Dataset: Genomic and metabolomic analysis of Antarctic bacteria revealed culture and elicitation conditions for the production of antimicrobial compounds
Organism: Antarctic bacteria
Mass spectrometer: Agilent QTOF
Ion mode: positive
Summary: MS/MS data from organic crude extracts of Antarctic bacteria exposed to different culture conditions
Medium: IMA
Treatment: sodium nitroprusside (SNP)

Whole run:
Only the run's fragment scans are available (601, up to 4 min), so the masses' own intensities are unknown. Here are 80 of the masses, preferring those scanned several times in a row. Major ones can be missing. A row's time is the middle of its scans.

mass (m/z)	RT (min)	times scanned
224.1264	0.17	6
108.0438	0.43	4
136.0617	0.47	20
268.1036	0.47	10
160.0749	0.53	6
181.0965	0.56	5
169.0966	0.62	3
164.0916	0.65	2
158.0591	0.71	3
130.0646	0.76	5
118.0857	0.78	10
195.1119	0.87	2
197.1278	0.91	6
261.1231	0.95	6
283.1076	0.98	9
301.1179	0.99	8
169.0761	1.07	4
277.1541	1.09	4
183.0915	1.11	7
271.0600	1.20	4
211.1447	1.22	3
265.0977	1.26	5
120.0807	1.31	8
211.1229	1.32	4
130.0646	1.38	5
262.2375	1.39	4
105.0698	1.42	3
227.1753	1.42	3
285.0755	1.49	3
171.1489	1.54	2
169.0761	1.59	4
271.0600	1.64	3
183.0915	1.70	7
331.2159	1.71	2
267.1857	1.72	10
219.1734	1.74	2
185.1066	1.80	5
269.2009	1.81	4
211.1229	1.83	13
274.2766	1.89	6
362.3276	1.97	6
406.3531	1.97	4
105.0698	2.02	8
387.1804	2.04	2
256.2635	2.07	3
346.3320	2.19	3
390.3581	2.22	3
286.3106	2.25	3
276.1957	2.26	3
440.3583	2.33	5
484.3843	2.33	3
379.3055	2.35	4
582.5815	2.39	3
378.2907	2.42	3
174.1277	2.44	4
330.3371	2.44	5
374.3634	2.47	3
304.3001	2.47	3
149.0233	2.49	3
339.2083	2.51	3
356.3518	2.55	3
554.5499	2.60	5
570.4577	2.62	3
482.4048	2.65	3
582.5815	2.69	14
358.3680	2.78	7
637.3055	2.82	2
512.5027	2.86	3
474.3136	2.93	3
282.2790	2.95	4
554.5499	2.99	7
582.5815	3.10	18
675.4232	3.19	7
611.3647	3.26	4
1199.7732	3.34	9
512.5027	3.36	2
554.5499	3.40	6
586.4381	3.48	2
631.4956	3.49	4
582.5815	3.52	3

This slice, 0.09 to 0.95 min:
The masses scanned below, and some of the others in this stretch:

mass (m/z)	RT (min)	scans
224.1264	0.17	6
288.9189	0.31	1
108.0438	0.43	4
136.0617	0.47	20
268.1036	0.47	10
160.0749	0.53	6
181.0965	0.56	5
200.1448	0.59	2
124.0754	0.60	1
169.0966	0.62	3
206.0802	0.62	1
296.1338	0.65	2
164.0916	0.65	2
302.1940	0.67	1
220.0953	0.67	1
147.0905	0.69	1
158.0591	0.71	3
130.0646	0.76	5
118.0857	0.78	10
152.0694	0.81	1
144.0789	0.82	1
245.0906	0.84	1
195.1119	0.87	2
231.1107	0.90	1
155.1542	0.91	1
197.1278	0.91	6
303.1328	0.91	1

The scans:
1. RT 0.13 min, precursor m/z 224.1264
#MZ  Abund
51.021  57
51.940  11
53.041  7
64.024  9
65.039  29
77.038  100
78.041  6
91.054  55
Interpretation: The ion is C12H18NO3+. A better scan would help confirm this.
Fragment ions:
91.054: C7H7+ loss of C5H11NO3
77.038: C6H5+ loss of C6H13NO3
65.039: C5H5+ loss of C7H13NO3
51.021: C4H3+ loss of C8H15NO3

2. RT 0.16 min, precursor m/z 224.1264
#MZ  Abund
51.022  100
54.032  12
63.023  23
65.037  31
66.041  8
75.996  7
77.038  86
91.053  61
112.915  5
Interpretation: The ion is C12H18NO3+. A better scan would help confirm this.
Fragment ions:
91.053: C7H7+ loss of C5H11NO3
77.038: C6H5+ loss of C6H13NO3
65.037: C5H5+ loss of C7H13NO3
63.023: C5H3+ loss of C7H15NO3
51.022: C4H3+ loss of C8H15NO3

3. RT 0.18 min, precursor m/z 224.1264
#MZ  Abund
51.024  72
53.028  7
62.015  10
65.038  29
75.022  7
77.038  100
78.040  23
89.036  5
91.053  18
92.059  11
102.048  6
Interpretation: The ion is C12H18NO3+. A better scan would help confirm this.
Fragment ions:
91.053: C7H7+ loss of C5H11NO3
77.038: C6H5+ loss of C6H13NO3
65.038: C5H5+ loss of C7H13NO3
51.024: C4H3+ loss of C8H15NO3

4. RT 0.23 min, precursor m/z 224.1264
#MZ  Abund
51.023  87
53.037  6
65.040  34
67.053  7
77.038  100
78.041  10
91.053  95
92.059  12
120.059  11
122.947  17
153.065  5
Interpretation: The ion is C12H18NO3+. A better scan would help confirm this.
Fragment ions:
91.053: C7H7+ loss of C5H11NO3
77.038: C6H5+ loss of C6H13NO3
67.053: C5H7+ loss of C7H11NO3
53.037: C4H5+ loss of C8H13NO3
51.023: C4H3+ loss of C8H15NO3

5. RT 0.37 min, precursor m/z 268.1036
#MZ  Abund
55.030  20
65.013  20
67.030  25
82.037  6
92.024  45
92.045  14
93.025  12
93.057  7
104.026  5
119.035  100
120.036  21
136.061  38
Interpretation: [M+H]+ of C10H13N5O4, probably Adenosine, Nc1ncnc2c1ncn2C1OC(CO)C(O)C1O. Likely class: Purine nucleosides.
Fragment ions:
92.024: C4H2N3+ loss of C6H12N2O4
67.030: C3H3N2+
65.013: C3HN2+
55.030: C2H3N2+
Possible structures for C10H13N5O4 [M+H]+ (probability):
77% Adenosine, Nc1ncnc2c1ncn2C1OC(CO)C(O)C1O
23% not listed

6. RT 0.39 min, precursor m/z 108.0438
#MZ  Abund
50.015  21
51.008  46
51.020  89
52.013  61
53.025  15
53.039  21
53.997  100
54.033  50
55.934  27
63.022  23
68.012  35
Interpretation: Ion C6H6NO+, likely [M+H]+ of C6H5NO; structure open.
Fragment ions:
68.012: C3H2NO+ loss of C3H4
63.022: C5H3+ loss of CH3NO
54.033: C3H4N+ loss of C3H2O
53.997: C2NO+ loss of C4H6
53.039: C4H5+ loss of C2HNO

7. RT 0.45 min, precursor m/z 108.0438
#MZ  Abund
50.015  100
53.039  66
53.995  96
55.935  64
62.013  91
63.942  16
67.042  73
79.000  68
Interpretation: The ion is C6H6NO+. A better scan would help confirm this. Some main peaks are unassigned, so the spectrum may be mixed.

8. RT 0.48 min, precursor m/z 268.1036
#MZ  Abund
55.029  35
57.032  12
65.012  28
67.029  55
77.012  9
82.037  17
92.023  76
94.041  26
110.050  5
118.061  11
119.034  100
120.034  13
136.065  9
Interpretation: [M+H]+ of C10H13N5O4, probably Adenosine, Nc1ncnc2c1ncn2C1OC(CO)C(O)C1O. Likely class: Purine nucleosides.
Fragment ions:
118.061: C3H8N3O2+ loss of C7H6N2O2
94.041: C4H4N3+ loss of C6H10N2O4
92.023: C4H2N3+ loss of C6H12N2O4
77.012: C4HN2+ loss of C6H13N3O4
67.029: C3H3N2+
65.012: C3HN2+
55.029: C2H3N2+
Possible structures for C10H13N5O4 [M+H]+ (probability):
79% Adenosine, Nc1ncnc2c1ncn2C1OC(CO)C(O)C1O
21% not listed

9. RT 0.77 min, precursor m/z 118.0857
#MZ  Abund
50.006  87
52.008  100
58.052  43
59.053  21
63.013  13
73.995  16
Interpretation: Best ion formula, uncertain: C5H12NO2+. A better scan would help confirm this. Some main peaks are unassigned, so the spectrum may be mixed.

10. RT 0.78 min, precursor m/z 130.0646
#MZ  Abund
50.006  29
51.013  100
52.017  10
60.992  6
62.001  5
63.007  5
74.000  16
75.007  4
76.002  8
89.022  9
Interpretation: The ion is C9H8N+. A better scan would help confirm this. Some main peaks are unassigned, so the spectrum may be mixed.

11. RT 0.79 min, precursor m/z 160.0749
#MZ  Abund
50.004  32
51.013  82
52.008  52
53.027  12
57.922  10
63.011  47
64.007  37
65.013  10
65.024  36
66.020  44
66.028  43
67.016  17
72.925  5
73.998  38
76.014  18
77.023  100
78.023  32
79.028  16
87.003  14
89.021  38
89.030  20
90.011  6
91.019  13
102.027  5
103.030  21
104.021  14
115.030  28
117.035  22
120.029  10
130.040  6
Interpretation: The ion is C10H10NO+. A better scan would help confirm this. Some main peaks are unassigned, so the spectrum may be mixed.

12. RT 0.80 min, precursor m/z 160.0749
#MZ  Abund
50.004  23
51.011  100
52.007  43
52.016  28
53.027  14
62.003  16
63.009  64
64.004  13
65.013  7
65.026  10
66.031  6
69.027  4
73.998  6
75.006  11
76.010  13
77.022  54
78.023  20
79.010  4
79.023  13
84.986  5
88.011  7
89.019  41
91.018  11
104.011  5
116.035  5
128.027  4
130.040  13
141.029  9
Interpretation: Ion C10H10NO+, likely [M+H]+ of C10H9NO; structure open. A better scan would help confirm this.
Fragment ions:
62.003: C4N+ loss of C6H10O
50.004: C3N+ loss of C7H10O
Possible structures for C10H9NO [M+H]+ (probability):
8% 1-methyl-2-quinolinone, Cn1c(=O)ccc2ccccc21
3% Hydroxymethylquinoline, Cc1cc(O)c2ccccc2n1
3% 2-(4-methoxyphenyl)prop-2-enenitrile, C=C(C#N)c1ccc(OC)cc1
86% not listed

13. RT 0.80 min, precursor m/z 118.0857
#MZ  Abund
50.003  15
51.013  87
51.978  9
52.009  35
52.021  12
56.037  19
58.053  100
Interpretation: The ion is C5H12NO2+. A better scan would help confirm this. Some main peaks are unassigned, so the spectrum may be mixed.

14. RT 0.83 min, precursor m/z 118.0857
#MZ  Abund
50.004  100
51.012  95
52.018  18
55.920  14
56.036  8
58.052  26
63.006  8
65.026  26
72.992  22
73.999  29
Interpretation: Best ion formula, uncertain: C5H12NO2+.

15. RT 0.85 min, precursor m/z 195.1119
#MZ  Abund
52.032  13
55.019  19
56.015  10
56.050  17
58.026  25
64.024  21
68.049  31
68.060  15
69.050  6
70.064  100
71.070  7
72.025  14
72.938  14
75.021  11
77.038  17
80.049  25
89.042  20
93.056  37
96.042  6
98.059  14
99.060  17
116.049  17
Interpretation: Best ion formula, uncertain: C10H15N2O2+.
Fragment ions:
116.049: C8H6N+
98.059: C5H8NO+ loss of C5H7NO
80.049: C5H6N+ loss of C5H9NO2
77.038: C6H5+ loss of C4H10N2O2
70.064: C4H8N+ loss of C6H7NO2
68.049: C4H6N+ loss of C6H9NO2
56.050: C3H6N+ loss of C7H9NO2
55.019: C3H3O+ loss of C7H12N2O
Possible structures for C10H14N2O2 [M+H]+ (probability):
17% O=C1C2CCCN2C(=O)C2CCCN12
11% 6-(3-methyl-5-oxo-2H-pyrrol-1-yl)piperidin-2-one, CC1=CC(=O)N(C2CCCC(=O)N2)C1
72% not listed

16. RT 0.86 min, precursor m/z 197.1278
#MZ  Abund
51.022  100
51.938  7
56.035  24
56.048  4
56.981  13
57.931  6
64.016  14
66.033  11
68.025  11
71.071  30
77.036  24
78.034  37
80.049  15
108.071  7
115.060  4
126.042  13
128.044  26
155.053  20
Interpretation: Best ion formula, uncertain: C10H17N2O2+.
Fragment ions:
80.049: C5H6N+ loss of C5H11NO2
78.034: C5H4N+ loss of C5H13NO2
66.033: C4H4N+ loss of C6H13NO2
56.048: C3H6N+ loss of C7H11NO2
51.022: C4H3+ loss of C6H14N2O2

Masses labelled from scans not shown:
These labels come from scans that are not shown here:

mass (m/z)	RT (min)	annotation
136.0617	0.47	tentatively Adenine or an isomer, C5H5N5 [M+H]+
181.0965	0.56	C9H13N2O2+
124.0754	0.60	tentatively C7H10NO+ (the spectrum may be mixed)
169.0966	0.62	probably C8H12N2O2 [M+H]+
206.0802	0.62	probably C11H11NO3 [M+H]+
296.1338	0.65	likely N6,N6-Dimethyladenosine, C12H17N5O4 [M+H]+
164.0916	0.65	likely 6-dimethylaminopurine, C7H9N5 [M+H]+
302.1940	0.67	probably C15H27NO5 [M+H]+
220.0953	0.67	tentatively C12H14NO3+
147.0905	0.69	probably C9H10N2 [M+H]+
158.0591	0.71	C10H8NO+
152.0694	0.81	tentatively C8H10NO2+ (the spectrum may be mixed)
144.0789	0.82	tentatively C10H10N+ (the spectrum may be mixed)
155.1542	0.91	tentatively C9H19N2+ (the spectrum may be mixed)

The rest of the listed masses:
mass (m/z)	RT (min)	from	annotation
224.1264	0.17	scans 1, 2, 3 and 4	probably C12H18NO3+
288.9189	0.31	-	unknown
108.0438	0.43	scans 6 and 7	probably C6H5NO [M+H]+
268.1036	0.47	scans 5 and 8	likely Adenosine, C10H13N5O4 [M+H]+
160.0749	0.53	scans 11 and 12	probably C10H9NO [M+H]+
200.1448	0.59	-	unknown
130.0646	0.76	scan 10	probably C9H8N+ (the spectrum may be mixed)
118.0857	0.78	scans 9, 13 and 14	tentatively C5H12NO2+ (the spectrum may be mixed)
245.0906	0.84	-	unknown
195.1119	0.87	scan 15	tentatively C10H15N2O2+
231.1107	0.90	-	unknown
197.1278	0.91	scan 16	tentatively C10H17N2O2+
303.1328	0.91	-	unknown